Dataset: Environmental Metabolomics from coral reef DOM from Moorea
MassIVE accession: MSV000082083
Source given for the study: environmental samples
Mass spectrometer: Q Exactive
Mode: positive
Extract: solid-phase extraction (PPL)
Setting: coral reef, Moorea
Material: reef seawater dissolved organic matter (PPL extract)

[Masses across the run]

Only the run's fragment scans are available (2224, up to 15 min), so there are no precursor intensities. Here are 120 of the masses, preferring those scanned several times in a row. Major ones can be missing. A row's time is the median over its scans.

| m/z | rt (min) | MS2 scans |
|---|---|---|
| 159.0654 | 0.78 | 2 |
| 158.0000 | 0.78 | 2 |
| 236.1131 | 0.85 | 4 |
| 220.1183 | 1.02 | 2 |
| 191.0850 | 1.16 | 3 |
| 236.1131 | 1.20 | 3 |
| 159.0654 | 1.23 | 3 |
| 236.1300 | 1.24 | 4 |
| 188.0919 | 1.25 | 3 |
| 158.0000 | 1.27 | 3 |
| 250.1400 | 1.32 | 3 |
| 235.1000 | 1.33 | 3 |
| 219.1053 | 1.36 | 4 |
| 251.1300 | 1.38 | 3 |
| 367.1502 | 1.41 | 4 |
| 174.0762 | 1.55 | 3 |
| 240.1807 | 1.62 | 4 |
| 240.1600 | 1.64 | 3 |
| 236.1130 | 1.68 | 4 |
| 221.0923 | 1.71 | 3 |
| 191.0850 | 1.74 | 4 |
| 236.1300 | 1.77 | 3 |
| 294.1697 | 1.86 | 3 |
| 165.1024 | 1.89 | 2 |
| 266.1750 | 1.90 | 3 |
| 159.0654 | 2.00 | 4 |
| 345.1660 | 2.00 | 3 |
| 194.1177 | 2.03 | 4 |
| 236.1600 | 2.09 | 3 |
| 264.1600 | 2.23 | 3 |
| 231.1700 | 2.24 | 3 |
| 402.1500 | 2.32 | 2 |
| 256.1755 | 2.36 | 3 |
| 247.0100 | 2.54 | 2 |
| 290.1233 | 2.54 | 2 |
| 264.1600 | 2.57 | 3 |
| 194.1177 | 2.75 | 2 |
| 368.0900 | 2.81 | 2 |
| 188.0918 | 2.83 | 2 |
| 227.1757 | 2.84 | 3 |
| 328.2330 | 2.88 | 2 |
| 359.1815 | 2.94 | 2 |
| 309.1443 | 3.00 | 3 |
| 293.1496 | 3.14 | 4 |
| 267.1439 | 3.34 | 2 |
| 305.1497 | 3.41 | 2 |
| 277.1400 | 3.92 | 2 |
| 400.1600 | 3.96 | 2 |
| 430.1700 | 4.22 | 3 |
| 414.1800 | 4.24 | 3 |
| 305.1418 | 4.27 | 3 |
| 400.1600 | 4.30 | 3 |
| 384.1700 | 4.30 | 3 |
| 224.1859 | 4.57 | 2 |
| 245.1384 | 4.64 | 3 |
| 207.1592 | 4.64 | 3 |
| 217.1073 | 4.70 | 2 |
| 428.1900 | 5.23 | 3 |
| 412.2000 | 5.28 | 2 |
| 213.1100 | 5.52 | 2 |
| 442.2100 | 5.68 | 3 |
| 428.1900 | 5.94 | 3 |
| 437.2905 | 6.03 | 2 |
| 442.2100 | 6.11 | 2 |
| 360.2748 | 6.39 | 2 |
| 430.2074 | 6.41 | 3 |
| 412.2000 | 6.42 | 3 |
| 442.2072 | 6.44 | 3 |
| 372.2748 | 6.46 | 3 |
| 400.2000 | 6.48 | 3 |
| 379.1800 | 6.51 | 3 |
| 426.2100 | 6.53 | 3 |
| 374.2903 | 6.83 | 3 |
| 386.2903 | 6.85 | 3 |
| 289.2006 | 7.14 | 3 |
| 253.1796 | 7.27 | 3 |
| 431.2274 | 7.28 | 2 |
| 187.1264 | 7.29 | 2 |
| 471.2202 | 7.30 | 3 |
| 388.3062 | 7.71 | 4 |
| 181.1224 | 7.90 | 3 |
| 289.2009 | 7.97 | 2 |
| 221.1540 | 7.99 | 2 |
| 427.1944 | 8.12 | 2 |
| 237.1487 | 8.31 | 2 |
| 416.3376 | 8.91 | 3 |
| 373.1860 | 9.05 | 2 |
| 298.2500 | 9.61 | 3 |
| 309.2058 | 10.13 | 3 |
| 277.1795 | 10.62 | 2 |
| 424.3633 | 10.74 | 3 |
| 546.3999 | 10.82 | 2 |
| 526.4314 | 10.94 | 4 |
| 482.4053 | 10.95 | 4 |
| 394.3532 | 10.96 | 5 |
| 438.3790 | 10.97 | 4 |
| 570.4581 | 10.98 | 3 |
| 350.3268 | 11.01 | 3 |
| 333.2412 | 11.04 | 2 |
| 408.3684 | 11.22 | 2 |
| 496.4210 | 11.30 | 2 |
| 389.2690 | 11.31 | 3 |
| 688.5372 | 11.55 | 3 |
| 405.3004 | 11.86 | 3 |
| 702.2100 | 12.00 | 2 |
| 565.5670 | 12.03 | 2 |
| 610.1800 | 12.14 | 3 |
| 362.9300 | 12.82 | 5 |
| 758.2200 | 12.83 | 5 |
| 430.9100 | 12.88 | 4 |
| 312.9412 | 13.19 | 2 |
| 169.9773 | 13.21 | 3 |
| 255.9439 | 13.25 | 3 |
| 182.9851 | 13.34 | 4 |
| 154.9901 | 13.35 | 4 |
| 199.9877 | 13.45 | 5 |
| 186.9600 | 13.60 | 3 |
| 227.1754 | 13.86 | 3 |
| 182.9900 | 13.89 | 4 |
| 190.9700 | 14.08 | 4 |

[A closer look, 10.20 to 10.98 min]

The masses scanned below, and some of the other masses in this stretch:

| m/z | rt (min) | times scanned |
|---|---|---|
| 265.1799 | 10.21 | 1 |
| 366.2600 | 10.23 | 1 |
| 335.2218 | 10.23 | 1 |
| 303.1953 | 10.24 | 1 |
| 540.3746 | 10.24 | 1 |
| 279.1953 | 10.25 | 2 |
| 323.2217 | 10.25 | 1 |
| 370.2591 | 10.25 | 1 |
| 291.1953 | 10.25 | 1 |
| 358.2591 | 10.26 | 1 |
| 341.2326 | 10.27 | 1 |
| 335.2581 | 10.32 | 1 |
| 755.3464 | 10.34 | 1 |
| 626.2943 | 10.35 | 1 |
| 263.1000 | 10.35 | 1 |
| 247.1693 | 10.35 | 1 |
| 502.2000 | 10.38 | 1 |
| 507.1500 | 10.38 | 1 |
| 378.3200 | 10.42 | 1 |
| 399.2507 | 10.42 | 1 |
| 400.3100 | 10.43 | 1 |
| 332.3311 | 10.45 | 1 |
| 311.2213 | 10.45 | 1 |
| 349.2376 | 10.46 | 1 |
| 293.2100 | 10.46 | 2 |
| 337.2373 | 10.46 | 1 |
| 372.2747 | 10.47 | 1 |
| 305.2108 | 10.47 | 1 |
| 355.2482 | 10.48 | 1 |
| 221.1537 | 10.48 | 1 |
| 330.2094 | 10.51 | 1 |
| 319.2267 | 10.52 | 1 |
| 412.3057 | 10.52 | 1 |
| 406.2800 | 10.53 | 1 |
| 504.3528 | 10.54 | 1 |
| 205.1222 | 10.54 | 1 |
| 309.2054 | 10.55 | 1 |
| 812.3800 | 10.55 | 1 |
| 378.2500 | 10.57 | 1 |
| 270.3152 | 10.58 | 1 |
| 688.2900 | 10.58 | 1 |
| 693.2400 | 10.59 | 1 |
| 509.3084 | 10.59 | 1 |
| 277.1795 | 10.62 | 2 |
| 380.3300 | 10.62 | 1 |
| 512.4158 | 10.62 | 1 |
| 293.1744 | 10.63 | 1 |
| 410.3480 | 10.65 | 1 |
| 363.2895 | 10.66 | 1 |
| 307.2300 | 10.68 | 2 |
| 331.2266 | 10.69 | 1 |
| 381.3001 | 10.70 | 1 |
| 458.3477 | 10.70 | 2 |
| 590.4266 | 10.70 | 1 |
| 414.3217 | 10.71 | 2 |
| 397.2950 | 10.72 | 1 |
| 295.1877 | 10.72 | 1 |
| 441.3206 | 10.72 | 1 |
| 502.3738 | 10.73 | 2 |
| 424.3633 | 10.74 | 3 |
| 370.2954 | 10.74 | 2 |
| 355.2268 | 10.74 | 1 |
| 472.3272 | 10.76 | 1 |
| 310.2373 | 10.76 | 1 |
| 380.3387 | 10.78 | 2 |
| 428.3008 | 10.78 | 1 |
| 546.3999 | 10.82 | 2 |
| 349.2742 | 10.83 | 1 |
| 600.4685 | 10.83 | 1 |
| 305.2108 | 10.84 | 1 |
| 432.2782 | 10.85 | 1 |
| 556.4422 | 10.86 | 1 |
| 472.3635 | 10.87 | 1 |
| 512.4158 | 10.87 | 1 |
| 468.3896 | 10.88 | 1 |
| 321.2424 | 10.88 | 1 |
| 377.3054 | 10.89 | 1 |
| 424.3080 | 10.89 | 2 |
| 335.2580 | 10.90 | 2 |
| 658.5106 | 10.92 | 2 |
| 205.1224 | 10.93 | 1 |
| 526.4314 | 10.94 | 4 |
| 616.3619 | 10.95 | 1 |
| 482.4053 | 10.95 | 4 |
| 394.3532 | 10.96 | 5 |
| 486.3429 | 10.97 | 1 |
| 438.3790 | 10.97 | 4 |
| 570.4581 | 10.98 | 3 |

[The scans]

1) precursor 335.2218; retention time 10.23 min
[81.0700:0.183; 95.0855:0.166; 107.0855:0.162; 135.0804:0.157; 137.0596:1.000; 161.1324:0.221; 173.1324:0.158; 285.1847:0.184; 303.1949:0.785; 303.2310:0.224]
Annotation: Ion formula C20H31O4+; adduct and structure open. Estimated probability 1.00.
Fragment ions: 81.0700 C6H9+; 95.0855 C7H11+; 107.0855 C8H11+; 135.0804 C9H11O+; 137.0596 C8H9O2+ loss of C12H22O2; 161.1324 C12H17+ loss of C8H14O4; 173.1324 C13H17+ loss of C7H14O4; 285.1847 C19H25O2+; 303.1949 C19H27O3+ loss of CH4O

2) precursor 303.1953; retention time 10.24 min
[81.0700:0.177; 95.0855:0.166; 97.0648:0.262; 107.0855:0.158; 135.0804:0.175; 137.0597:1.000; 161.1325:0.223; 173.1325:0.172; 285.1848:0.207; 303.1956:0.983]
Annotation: Ion formula C19H27O3+; adduct and structure open. Estimated probability 1.00.
Fragment ions: 81.0700 C6H9+; 95.0855 C7H11+; 97.0648 C6H9O+; 107.0855 C8H11+ loss of C11H16O3; 135.0804 C9H11O+ loss of C10H16O2; 137.0597 C8H9O2+ loss of C11H18O; 161.1325 C12H17+ loss of C7H10O3; 173.1325 C13H17+ loss of C6H10O3; 285.1848 C19H25O2+ loss of H2O; 303.1956 C19H27O3+ precursor

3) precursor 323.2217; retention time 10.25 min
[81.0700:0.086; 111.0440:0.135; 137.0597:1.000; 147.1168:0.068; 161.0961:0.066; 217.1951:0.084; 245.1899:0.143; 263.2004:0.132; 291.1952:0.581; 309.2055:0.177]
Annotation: Ion formula C19H31O4+; adduct and structure open. Estimated probability 0.97.
Fragment ions: 81.0700 C6H9+; 111.0440 C6H7O2+; 137.0597 C8H9O2+ loss of C11H22O2; 147.1168 C11H15+ loss of C8H16O4; 161.0961 C11H13O+ loss of C8H18O3; 217.1951 C16H25+ loss of C3H6O4; 245.1899 C17H25O+ loss of C2H6O3; 263.2004 C17H27O2+ loss of C2H4O2; 291.1952 C18H27O3+ loss of CH4O; 309.2055 C18H29O4+ loss of CH2

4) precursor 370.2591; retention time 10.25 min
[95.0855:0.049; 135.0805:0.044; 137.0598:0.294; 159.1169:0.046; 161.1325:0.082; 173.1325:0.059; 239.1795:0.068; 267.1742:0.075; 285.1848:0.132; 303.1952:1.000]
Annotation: C20H36NO5+; most likely C20H32O5 as [M+NH4]+. No structure assigned. Estimated probability 0.94.
Fragment ions: 95.0855 C7H11+; 135.0805 C9H11O+; 137.0598 C8H9O2+; 159.1169 C12H15+; 161.1325 C12H17+; 173.1325 C13H17+; 239.1795 C18H23+; 267.1742 C19H23O+; 285.1848 C19H25O2+; 303.1952 C19H27O3+

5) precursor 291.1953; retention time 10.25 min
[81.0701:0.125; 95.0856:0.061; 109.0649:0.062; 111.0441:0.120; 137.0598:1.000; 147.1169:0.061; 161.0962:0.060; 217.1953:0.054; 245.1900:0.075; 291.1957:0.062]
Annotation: Ion formula C18H27O3+; adduct and structure open. Estimated probability 0.99.
Fragment ions: 81.0701 C6H9+; 95.0856 C7H11+ loss of C11H16O3; 109.0649 C7H9O+ loss of C11H18O2; 111.0441 C6H7O2+ loss of C12H20O; 137.0598 C8H9O2+ loss of C10H18O; 147.1169 C11H15+ loss of C7H12O3; 161.0962 C11H13O+ loss of C7H14O2; 217.1953 C16H25+ loss of C2H2O3; 245.1900 C17H25O+ loss of CH2O2; 291.1957 C18H27O3+ precursor

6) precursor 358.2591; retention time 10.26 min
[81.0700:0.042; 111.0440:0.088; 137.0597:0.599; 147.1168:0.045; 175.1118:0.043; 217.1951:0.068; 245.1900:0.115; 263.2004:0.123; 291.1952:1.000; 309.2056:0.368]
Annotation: Ion formula C19H36NO5+; adduct and structure open. Estimated probability 1.00.
Fragment ions: 81.0700 C6H9+; 111.0440 C6H7O2+; 137.0597 C8H9O2+; 147.1168 C11H15+; 175.1118 C12H15O+; 217.1951 C16H25+; 245.1900 C17H25O+; 263.2004 C17H27O2+; 291.1952 C18H27O3+; 309.2056 C18H29O4+

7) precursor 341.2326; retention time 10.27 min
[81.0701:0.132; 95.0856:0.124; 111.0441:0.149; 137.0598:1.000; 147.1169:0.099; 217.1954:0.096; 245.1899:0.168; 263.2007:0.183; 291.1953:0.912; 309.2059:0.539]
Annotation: C19H33O5+; most likely C19H32O5 as [M+H]+. No structure assigned. Estimated probability 0.79.
Fragment ions: 81.0701 C6H9+; 95.0856 C7H11+; 111.0441 C6H7O2+; 137.0598 C8H9O2+; 147.1169 C11H15+ loss of C8H18O5; 217.1954 C16H25+ loss of C3H8O5; 245.1899 C17H25O+; 263.2007 C17H27O2+ loss of C2H6O3; 291.1953 C18H27O3+; 309.2059 C18H29O4+ loss of CH4O

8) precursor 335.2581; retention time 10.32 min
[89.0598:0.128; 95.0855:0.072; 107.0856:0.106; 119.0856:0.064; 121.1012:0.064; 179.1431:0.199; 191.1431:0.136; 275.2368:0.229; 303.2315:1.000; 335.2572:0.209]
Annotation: C21H35O3+; most likely C21H34O3 as [M+H]+. No structure assigned. Estimated probability 0.87.
Fragment ions: 95.0855 C7H11+; 107.0856 C8H11+; 119.0856 C9H11+; 121.1012 C9H13+; 179.1431 C12H19O+ loss of C9H16O2; 191.1431 C13H19O+ loss of C8H16O2; 275.2368 C19H31O+ loss of C2H4O2; 303.2315 C20H31O2+ loss of CH4O; 335.2572 C21H35O3+ precursor

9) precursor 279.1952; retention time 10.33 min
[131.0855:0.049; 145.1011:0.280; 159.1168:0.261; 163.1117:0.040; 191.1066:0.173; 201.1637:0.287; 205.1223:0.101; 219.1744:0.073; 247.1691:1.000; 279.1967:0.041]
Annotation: Ion formula C17H27O3+; adduct and structure open. Estimated probability 1.00.
Fragment ions: 131.0855 C10H11+ loss of C7H16O3; 145.1011 C11H13+ loss of C6H14O3; 159.1168 C12H15+ loss of C5H12O3; 191.1066 C12H15O2+ loss of C5H12O; 201.1637 C15H21+ loss of C2H6O3; 205.1223 C13H17O2+ loss of C4H10O; 219.1744 C15H23O+ loss of C2H4O2; 247.1691 C16H23O2+ loss of CH4O; 279.1967 C17H27O3+ precursor

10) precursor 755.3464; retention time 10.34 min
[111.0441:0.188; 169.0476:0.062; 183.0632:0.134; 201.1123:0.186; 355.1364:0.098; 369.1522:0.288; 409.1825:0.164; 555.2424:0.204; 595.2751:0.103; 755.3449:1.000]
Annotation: C35H56NaO16+; most likely C35H56O16 as [M+Na]+. No structure assigned. Estimated probability 0.90.
Fragment ions: 111.0441 C6H7O2+; 169.0476 C6H10NaO4+; 183.0632 C7H12NaO4+; 201.1123 C10H17O4+; 355.1364 C15H24NaO8+; 369.1522 C16H26NaO8+; 409.1825 C19H30NaO8+; 755.3449 C35H56NaO16+ precursor

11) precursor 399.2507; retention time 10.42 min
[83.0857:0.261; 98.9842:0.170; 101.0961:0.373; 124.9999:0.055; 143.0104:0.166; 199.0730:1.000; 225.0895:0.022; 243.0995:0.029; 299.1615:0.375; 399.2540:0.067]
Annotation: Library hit: Tri(butoxyethyl)phosphate; C18H39O7P; [M+H]+; O(CCCC)CCOP(=O)(OCCOCCCC)OCCOCCCC. Regioisomers cannot be ruled out by MS2. Compound class: Organic acids and derivatives > Organic phosphoric acids and derivatives.
Fragment ions: 83.0857 C6H11+; 98.9842 H4O4P+; 101.0961 C6H13O+ (piece *CCOCCCC); 124.9999 C2H6O4P+; 143.0104 C2H8O5P+; 199.0730 C6H16O5P+; 225.0895 C8H18O5P+ loss of C10H22O2; 243.0995 C8H20O6P+ loss of C10H20O; 299.1615 C12H28O6P+ (piece *OP(=O)(OCCOCCCC)OCCOCCCC); 399.2540 C18H40O7P+ precursor

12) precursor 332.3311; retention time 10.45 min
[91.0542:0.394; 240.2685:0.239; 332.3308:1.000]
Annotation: [M]+ of C23H42N: Benzyl-dimethyl-tetradecylammonium, CCCCCCCCCCCCCC[N+](C)(C)Cc1ccccc1, or an isomer much like it. Estimated probability 0.99. Likely class: Benzene and substituted derivatives.
Fragment ions: 91.0542 C7H7+; 240.2685 C16H34N+ loss of C7H8; 332.3308 C23H42N+ precursor

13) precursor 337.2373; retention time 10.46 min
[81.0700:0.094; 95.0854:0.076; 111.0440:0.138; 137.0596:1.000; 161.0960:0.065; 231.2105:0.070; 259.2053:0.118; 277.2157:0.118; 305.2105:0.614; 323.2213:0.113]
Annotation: Ion formula C20H33O4+; adduct and structure open. Estimated probability 1.00.
Fragment ions: 81.0700 C6H9+; 95.0854 C7H11+; 111.0440 C6H7O2+; 137.0596 C8H9O2+; 161.0960 C11H13O+ loss of C9H20O3; 231.2105 C17H27+ loss of C3H6O4; 259.2053 C18H27O+ loss of C2H6O3; 277.2157 C18H29O2+ loss of C2H4O2; 305.2105 C19H29O3+ loss of CH4O; 323.2213 C19H31O4+ loss of CH2

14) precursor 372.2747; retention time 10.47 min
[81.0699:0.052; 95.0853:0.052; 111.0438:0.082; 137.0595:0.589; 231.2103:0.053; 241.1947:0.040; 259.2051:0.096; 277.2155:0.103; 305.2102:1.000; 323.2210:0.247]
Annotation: Ion formula C20H38NO5+; adduct and structure open. Estimated probability 0.99.
Fragment ions: 81.0699 C6H9+; 95.0853 C7H11+; 111.0438 C6H7O2+; 137.0595 C8H9O2+; 231.2103 C17H27+; 241.1947 C18H25+; 259.2051 C18H27O+; 277.2155 C18H29O2+; 305.2102 C19H29O3+; 323.2210 C19H31O4+

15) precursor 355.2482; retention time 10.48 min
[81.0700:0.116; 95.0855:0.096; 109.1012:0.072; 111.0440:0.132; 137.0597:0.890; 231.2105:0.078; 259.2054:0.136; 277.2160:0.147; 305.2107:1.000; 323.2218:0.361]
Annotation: Ion formula C20H35O5+; adduct and structure open. Estimated probability 0.96.
Fragment ions: 81.0700 C6H9+; 95.0855 C7H11+; 109.1012 C8H13+; 111.0440 C6H7O2+; 137.0597 C8H9O2+; 231.2105 C17H27+ loss of C3H8O5; 259.2054 C18H27O+; 277.2160 C18H29O2+ loss of C2H6O3; 305.2107 C19H29O3+; 323.2218 C19H31O4+ loss of CH4O

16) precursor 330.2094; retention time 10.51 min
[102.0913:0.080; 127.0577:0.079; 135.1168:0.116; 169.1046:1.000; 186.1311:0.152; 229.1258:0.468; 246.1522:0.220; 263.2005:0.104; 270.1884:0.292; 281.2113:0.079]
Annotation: C17H32NO3S+; most likely C17H31NO3S as [M+H]+. No structure assigned. Estimated probability 0.89. Likely class: Carboxylic acids and derivatives.
Fragment ions: 102.0913 C5H12NO+; 127.0577 C7H11S+; 135.1168 C10H15+ loss of C7H17NO3S; 169.1046 C10H17S+ loss of C7H15NO3; 186.1311 C10H20NS+ loss of C7H12O3; 229.1258 C12H21O2S+ loss of C5H11NO; 246.1522 C12H24NO2S+ loss of C5H8O; 263.2005 C17H27O2+; 270.1884 C15H28NOS+ loss of C2H4O2; 281.2113 C17H29O3+ loss of H3NS

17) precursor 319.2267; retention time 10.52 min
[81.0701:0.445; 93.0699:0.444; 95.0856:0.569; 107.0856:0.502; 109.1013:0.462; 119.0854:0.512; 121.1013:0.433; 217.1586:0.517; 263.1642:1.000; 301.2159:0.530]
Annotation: Ion formula C20H31O3+; adduct and structure open. Estimated probability 1.00.
Fragment ions: 81.0701 C6H9+; 93.0699 C7H9+; 95.0856 C7H11+; 107.0856 C8H11+; 109.1013 C8H13+; 119.0854 C9H11+; 121.1013 C9H13+ loss of C11H18O3; 217.1586 C15H21O+ loss of C5H10O2; 263.1642 C16H23O3+ loss of C4H8; 301.2159 C20H29O2+ loss of H2O

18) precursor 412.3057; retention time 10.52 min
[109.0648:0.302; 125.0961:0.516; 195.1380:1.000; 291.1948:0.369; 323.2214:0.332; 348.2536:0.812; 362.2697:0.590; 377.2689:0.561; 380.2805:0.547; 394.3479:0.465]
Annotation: Ion formula C23H42NO5+; adduct and structure open. Estimated probability 0.96.
Fragment ions: 109.0648 C7H9O+; 125.0961 C8H13O+; 195.1380 C12H19O2+; 323.2214 C19H31O4+ loss of C4H11NO; 348.2536 C21H34NO3+; 362.2697 C22H36NO3+; 377.2689 C23H37O4+ loss of H2O + NH3; 380.2805 C22H38NO4+ loss of CH4O

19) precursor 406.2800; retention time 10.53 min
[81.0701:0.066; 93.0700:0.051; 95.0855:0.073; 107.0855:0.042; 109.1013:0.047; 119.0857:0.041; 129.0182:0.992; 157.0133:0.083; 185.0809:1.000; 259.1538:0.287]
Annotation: C20H40NO7+; most likely C20H36O7 as [M+NH4]+. No structure assigned. Estimated probability 0.95.
Fragment ions: 81.0701 C6H9+; 93.0700 C7H9+; 95.0855 C7H11+; 107.0855 C8H11+; 109.1013 C8H13+; 119.0857 C9H11+; 129.0182 C5H5O4+; 157.0133 C6H5O5+; 185.0809 C9H13O4+; 259.1538 C13H23O5+ loss of C7H17NO2
Possible structures for C20H36O7 [M+NH4]+ (probability): CCCCCCOC(=O)C(O)(CC(=O)OCCCC)CC(=O)OCCCC 0.28; CCCCCCOC(=O)CC(O)(CC(=O)OCCCC)C(=O)OCCCC (in silico) 0.15; tributyl 2-ethoxypropane-1,2,3-tricarboxylate, CCCCOC(=O)CC(CC(=O)OCCCC)(OCC)C(=O)OCCCC 0.04; none of these 0.53

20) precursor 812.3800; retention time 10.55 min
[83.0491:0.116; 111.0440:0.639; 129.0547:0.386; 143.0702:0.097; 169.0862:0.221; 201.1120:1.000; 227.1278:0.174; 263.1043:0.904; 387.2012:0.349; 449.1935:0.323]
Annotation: Fragments with one fitting formula: 143.0702 C7H11O3+, 129.0547 C6H9O3+, 111.0440 C6H7O2+, 83.0491 C5H7O+.

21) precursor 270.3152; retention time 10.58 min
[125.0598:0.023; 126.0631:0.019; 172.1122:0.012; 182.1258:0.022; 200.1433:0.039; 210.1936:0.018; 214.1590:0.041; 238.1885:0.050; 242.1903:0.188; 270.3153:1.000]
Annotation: No confident match or formula.

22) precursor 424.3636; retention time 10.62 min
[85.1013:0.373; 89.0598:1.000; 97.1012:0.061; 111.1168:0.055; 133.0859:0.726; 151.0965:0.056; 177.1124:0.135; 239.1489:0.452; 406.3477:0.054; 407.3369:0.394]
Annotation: Likely Laureth-5, CCCCCCCCCCCCOCCOCCOCCOCCOCCO or a close isomer (C22H46O6, [M+NH4]+). Estimated probability 0.80.
Fragment ions: 85.1013 C6H13+; 97.1012 C7H13+; 111.1168 C8H15+; 151.0965 C6H15O4+; 239.1489 C10H23O6+ loss of C12H27N; 407.3369 C22H47O6+ loss of NH3

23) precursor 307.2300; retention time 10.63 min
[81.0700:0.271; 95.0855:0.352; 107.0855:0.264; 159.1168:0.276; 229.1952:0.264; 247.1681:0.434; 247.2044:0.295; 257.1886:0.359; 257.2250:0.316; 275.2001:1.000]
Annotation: Fragments with one fitting formula: 107.0855 C8H11+, 95.0855 C7H11+, 81.0700 C6H9+.

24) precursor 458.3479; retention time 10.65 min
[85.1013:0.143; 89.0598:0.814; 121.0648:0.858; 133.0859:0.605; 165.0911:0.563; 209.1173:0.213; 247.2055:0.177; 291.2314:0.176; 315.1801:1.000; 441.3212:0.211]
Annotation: C25H48NO6+; most likely C25H44O6 as [M+NH4]+. No structure assigned. Estimated probability 1.00. Likely class: Benzene and substituted derivatives.
Fragment ions: 85.1013 C6H13+; 121.0648 C8H9O+; 165.0911 C10H13O2+; 209.1173 C12H17O3+; 247.2055 C17H27O+; 315.1801 C16H27O6+ loss of C9H21N; 441.3212 C25H45O6+ loss of NH3
Possible structures for C25H44O6 [M+NH4]+ (probability): CCCCCCC(C)(C)c1ccc(OCCOCCOCCOCCOCCO)cc1 0.28; CCCCCCCCCc1ccc(OCCOCCOCCOCCOCCO)cc1 0.14; none of these 0.58

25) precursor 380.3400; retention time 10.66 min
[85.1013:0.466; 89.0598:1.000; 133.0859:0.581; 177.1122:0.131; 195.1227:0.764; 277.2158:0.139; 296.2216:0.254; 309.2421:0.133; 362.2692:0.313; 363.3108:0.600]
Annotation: Fragments with one fitting formula: 133.0859 C6H13O3+, 89.0598 C4H9O2+, 85.1013 C6H13+. Often a marker: 133.0859 (polyethylene glycol unit), 89.0598 (polyethylene glycol unit); isomers are possible.

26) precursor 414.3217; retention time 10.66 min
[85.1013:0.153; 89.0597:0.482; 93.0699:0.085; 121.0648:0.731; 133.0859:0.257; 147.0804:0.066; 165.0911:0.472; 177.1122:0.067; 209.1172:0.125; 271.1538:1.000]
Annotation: C23H44NO5+; most likely C23H40O5 as [M+NH4]+. No structure assigned. Estimated probability 1.00.
Fragment ions: 85.1013 C6H13+; 93.0699 C7H9+; 121.0648 C8H9O+; 147.0804 C10H11O+; 165.0911 C10H13O2+; 209.1172 C12H17O3+; 271.1538 C14H23O5+ loss of C9H21N

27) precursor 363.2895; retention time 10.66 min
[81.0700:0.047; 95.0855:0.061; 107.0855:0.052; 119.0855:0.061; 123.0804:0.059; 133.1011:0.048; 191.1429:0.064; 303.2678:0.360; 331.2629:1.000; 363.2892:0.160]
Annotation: Ion formula C23H39O3+; adduct and structure open. Estimated probability 1.00.
Fragment ions: 81.0700 C6H9+; 95.0855 C7H11+; 107.0855 C8H11+; 119.0855 C9H11+; 123.0804 C8H11O+; 133.1011 C10H13+; 191.1429 C13H19O+ loss of C10H20O2; 303.2678 C21H35O+ loss of C2H4O2; 331.2629 C22H35O2+ loss of CH4O; 363.2892 C23H39O3+ precursor

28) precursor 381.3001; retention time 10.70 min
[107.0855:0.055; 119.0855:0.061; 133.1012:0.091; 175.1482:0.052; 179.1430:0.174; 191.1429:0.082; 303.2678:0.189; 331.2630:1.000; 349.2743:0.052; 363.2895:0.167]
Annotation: Ion formula C23H41O4+; adduct and structure open. Estimated probability 1.00.
Fragment ions: 107.0855 C8H11+; 119.0855 C9H11+; 133.1012 C10H13+; 175.1482 C13H19+; 179.1430 C12H19O+; 191.1429 C13H19O+ loss of C10H22O3; 303.2678 C21H35O+ loss of C2H6O3; 331.2630 C22H35O2+; 349.2743 C22H37O3+ loss of CH4O; 363.2895 C23H39O3+ loss of H2O

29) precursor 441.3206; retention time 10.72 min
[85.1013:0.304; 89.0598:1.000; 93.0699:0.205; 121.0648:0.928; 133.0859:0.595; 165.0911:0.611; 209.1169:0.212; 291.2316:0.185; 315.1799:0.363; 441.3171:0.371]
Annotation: Appears at about the same time as scan 24, and the two masses fit one molecule, C25H44O6, as [M+NH4]+ there and [M+H]+ here. So this ion is probably C25H45O6+.
Fragment ions: 85.1013 C6H13+; 93.0699 C7H9+; 121.0648 C8H9O+; 165.0911 C10H13O2+; 209.1169 C12H17O3+; 291.2316 C19H31O2+ loss of C6H14O4; 315.1799 C16H27O6+ loss of C9H18; 441.3171 C25H45O6+ precursor
Possible structures for C25H44O6 [M+H]+ (probability): CCCCCCC(C)(C)c1ccc(OCCOCCOCCOCCOCCO)cc1 0.23; CCCCCCCCCc1ccc(OCCOCCOCCOCCOCCO)cc1 0.22; none of these 0.55

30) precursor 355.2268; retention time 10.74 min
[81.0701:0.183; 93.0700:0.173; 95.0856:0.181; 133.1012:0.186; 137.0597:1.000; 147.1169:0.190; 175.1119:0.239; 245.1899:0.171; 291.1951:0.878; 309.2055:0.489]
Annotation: Ion formula probably C23H31O3+. Estimated probability 0.85.
Fragment ions: 81.0701 C6H9+; 93.0700 C7H9+; 95.0856 C7H11+; 133.1012 C10H13+; 137.0597 C8H9O2+; 147.1169 C11H15+; 175.1119 C12H15O+ loss of C11H16O2; 245.1899 C17H25O+ loss of C6H6O2; 291.1951 C18H27O3+ loss of C5H4

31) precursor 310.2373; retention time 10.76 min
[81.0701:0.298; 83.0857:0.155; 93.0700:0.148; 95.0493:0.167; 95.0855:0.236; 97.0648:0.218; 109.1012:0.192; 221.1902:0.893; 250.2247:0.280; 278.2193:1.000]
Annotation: Ion formula probably C18H32NO3+. Estimated probability 0.84.
Fragment ions: 81.0701 C6H9+; 83.0857 C6H11+; 93.0700 C7H9+; 95.0493 C6H7O+; 95.0855 C7H11+; 97.0648 C6H9O+; 109.1012 C8H13+; 221.1902 C15H25O+ loss of C3H7NO2

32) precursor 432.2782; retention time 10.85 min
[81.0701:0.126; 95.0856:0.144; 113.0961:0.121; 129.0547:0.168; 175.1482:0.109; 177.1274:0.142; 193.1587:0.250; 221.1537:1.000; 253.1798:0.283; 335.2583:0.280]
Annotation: Ion formula probably C22H42NO5S+. Another ion of the same compound would help confirm this. Estimated probability 0.67.
Fragment ions: 81.0701 C6H9+; 95.0856 C7H11+; 113.0961 C7H13O+; 129.0547 C6H9O3+; 175.1482 C13H19+; 177.1274 C12H17O+; 193.1587 C13H21O+; 221.1537 C14H21O2+; 253.1798 C15H25O3+ loss of C7H17NO2S; 335.2583 C21H35O3+

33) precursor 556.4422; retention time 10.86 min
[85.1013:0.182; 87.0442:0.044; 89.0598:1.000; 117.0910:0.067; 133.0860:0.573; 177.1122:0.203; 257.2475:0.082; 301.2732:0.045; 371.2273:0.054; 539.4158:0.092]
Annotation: [M+NH4]+ of C28H58O9; a weak lead is Octaethylene glycol monododecyl ether, CCCCCCCCCCCCOCCOCCOCCOCCOCCOCCOCCOCCO or something close to it. Estimated probability 0.58. Likely class: Organooxygen compounds.
Fragment ions: 85.1013 C6H13+; 87.0442 C4H7O2+; 89.0598 C4H9O2+; 117.0910 C6H13O2+; 133.0860 C6H13O3+; 177.1122 C8H17O4+; 257.2475 C16H33O2+; 301.2732 C18H37O3+; 371.2273 C16H35O9+ loss of C12H27N; 539.4158 C28H59O9+ loss of NH3

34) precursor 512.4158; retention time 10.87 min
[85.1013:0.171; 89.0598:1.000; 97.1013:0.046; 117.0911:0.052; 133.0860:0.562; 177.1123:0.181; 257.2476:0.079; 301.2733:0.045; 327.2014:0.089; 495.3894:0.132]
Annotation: Likely Dodecylheptaglycol, CCCCCCCCCCCCOCCOCCOCCOCCOCCOCCOCCO or a close isomer (C26H54O8, [M+NH4]+). Estimated probability 0.70. Likely class: Organooxygen compounds.
Fragment ions: 85.1013 C6H13+; 89.0598 C4H9O2+; 97.1013 C7H13+; 117.0911 C6H13O2+; 133.0860 C6H13O3+; 177.1123 C8H17O4+; 257.2476 C16H33O2+; 327.2014 C14H31O8+ loss of C12H27N; 495.3894 C26H55O8+ loss of NH3

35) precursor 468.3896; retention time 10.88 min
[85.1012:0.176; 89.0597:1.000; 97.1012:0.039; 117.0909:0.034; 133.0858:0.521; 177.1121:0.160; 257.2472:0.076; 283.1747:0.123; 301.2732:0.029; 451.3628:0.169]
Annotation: C24H54NO7+; most likely C24H50O7 as [M+NH4]+. No structure assigned. Estimated probability 0.82.
Fragment ions: 85.1012 C6H13+; 257.2472 C16H33O2+; 283.1747 C12H27O7+ loss of C12H27N; 451.3628 C24H51O7+ loss of NH3
Possible structures for C24H50O7 [M+NH4]+ (probability): Hexaethylene glycol monododecyl ether, CCCCCCCCCCCCOCCOCCOCCOCCOCCOCCO 0.38; CCCCCCCCCCC(C)OCCOCCOCCOCCOCCOCCO (in silico) 0.05; none of these 0.57

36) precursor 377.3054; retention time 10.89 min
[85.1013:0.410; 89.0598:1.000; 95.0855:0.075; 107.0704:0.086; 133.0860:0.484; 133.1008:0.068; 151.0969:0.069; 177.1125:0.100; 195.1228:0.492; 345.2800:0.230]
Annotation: Ion formula probably C24H41O3+. Estimated probability 0.79.
Fragment ions: 85.1013 C6H13+; 95.0855 C7H11+; 107.0704 C4H11O3+; 133.1008 C10H13+; 345.2800 C23H37O2+ loss of CH4O

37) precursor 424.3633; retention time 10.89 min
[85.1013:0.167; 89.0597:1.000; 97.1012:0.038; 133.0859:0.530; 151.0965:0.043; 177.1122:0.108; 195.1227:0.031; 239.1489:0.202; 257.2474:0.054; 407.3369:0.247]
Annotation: Likely Laureth-5, CCCCCCCCCCCCOCCOCCOCCOCCOCCO or a close isomer (C22H46O6, [M+NH4]+). Estimated probability 0.82. Likely class: Organooxygen compounds.
Fragment ions: 85.1013 C6H13+; 151.0965 C6H15O4+; 239.1489 C10H23O6+ loss of C12H27N; 407.3369 C22H47O6+ loss of NH3

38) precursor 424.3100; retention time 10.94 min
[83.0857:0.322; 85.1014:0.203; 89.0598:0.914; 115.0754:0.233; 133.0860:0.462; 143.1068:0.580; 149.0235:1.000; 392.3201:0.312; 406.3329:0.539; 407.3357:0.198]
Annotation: Fragments with one fitting formula: 143.1068 C8H15O2+, 133.0860 C6H13O3+, 115.0754 C6H11O2+, 89.0598 C4H9O2+, 85.1014 C6H13+, 83.0857 C6H11+. Often a marker: 133.0860 (polyethylene glycol unit), 89.0598 (polyethylene glycol unit); isomers are possible.

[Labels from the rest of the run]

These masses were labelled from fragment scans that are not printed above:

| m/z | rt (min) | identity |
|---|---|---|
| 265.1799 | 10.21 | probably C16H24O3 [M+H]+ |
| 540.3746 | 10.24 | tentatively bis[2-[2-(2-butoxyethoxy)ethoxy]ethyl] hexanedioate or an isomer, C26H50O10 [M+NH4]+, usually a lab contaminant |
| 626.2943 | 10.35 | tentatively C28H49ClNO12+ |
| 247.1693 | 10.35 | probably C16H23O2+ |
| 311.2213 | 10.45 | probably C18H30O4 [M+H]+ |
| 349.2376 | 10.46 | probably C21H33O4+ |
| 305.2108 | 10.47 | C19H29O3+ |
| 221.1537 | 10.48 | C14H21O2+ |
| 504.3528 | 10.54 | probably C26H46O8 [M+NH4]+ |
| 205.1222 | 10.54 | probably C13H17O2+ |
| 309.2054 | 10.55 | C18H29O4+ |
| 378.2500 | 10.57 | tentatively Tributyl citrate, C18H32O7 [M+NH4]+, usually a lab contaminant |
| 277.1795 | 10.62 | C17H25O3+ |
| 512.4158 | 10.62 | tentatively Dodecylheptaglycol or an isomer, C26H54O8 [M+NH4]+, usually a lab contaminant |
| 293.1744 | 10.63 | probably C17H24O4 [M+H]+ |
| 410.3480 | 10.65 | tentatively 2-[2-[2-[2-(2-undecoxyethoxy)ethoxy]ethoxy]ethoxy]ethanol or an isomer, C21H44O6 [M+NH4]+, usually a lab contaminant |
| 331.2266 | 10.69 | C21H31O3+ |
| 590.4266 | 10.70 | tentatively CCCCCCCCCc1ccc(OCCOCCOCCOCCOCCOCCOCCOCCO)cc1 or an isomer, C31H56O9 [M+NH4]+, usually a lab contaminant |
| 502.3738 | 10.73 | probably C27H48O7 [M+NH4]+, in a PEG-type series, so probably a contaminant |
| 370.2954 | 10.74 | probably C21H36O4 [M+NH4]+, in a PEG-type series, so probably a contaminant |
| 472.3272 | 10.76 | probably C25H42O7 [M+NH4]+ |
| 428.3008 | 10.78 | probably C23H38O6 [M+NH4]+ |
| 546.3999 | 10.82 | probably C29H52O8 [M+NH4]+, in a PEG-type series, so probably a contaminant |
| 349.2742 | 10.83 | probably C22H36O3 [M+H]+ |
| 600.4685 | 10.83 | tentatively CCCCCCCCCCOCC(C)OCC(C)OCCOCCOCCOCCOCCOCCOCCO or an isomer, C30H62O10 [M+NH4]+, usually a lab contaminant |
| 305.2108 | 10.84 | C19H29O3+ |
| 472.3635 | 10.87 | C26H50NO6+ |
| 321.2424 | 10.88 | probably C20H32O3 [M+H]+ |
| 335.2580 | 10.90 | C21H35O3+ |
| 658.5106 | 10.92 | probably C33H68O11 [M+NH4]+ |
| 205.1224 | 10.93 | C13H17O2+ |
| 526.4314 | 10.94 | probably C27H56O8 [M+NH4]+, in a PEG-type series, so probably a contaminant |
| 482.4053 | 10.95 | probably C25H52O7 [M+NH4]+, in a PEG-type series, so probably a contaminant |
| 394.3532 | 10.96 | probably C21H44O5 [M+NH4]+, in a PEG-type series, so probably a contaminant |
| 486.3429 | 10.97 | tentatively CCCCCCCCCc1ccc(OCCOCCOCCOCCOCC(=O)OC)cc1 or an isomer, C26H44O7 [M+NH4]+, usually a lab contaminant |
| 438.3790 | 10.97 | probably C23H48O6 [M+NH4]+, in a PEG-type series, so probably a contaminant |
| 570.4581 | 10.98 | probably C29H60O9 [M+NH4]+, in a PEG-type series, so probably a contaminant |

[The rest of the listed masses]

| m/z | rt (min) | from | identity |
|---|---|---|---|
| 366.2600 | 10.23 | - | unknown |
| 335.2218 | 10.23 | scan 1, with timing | probably [M+H-H2O]+ of the molecule that gives 370.2591 (C20H32O5) |
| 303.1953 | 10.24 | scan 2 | C19H27O3+ |
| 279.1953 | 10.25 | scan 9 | C17H27O3+ |
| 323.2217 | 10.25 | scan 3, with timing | probably [M+H-H2O]+ of the molecule that gives 341.2326 (C19H32O5) |
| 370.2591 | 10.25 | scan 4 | probably C20H32O5 [M+NH4]+ |
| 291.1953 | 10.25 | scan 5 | C18H27O3+ |
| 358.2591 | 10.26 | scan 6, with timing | probably [M+NH4]+ of the molecule that gives 341.2326 (C19H32O5) |
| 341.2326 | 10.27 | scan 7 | probably C19H32O5 [M+H]+ |
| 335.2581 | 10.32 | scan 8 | probably C21H34O3 [M+H]+ |
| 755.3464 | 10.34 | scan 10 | probably C35H56O16 [M+Na]+ |
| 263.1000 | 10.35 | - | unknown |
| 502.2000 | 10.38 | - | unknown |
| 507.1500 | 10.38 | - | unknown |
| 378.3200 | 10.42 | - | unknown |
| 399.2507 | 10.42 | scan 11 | putatively Tri(butoxyethyl)phosphate, C18H39O7P [M+H]+, usually a lab contaminant |
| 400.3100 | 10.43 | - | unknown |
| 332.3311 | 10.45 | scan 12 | Benzyl-dimethyl-tetradecylammonium or an isomer, C23H42N [M]+, usually a lab contaminant |
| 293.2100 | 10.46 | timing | probably [M+H-H2O]+ of the molecule that gives 311.2213 (C18H30O4) |
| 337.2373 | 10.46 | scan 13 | C20H33O4+ |
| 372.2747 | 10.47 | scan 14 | C20H38NO5+ |
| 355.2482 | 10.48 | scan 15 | C20H35O5+ |
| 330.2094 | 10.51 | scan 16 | probably C17H31NO3S [M+H]+ |
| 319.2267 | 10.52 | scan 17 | C20H31O3+ |
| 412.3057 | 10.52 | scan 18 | C23H42NO5+ |
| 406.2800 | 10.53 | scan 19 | probably C20H36O7 [M+NH4]+ |
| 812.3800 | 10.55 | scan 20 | unknown |
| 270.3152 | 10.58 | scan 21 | unknown |
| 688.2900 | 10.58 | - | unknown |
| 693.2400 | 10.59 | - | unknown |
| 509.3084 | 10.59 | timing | probably [M+Na]+ of the molecule that gives 504.3528 (C26H46O8) |
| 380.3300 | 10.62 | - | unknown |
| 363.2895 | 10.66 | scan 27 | C23H39O3+ |
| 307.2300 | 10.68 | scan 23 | unknown |
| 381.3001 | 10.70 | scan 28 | C23H41O4+ |
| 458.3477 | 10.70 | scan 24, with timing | probably [M+NH4]+ of the molecule that gives 441.3206 (C25H44O6) |
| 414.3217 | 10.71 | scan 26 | probably C23H40O5 [M+NH4]+, in a PEG-type series, so probably a contaminant |
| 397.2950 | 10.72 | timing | probably [M+H]+ of the molecule that gives 414.3217 (C23H40O5), in a PEG-type series, so probably a contaminant |
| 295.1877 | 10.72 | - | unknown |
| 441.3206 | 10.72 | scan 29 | probably C25H44O6 [M+H]+ |
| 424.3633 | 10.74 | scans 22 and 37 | likely Laureth-5 or an isomer, C22H46O6 [M+NH4]+, usually a lab contaminant |
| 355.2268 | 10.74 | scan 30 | tentatively C23H31O3+ |
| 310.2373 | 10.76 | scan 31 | tentatively C18H32NO3+ |
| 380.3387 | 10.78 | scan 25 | unknown |
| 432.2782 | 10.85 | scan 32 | tentatively C22H42NO5S+ |
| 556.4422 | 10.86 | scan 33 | tentatively Octaethylene glycol monododecyl ether or an isomer, C28H58O9 [M+NH4]+, usually a lab contaminant |
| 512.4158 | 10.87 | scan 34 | likely Dodecylheptaglycol or an isomer, C26H54O8 [M+NH4]+, usually a lab contaminant |
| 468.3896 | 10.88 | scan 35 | probably C24H50O7 [M+NH4]+, in a PEG-type series, so probably a contaminant |
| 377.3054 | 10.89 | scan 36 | tentatively C24H41O3+ |
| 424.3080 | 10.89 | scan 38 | unknown |
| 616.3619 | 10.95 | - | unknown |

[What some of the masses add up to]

- At 10.25 min, 2 masses probably come from one molecule, C20H32O5: 370.2591 [M+NH4]+ and 335.2218 [M+H-H2O]+.
- At 10.27 min, 3 masses probably come from one molecule, C19H32O5: 341.2326 [M+H]+, 358.2591 [M+NH4]+ and 323.2217 [M+H-H2O]+.
- At 10.45 min, 2 masses probably come from one molecule, C18H30O4: 311.2213 [M+H]+ and 293.2100 [M+H-H2O]+.
- At 10.54 min, 2 masses probably come from one molecule, C26H46O8: 504.3528 [M+NH4]+ and 509.3084 [M+Na]+.
- At 10.71 min, 2 masses probably come from one molecule, C23H40O5, in a PEG-type series, so probably a contaminant: 414.3217 [M+NH4]+ and 397.2950 [M+H]+.
- At 10.72 min, 2 masses probably come from one molecule, C25H44O6: 441.3206 [M+H]+ and 458.3477 [M+NH4]+.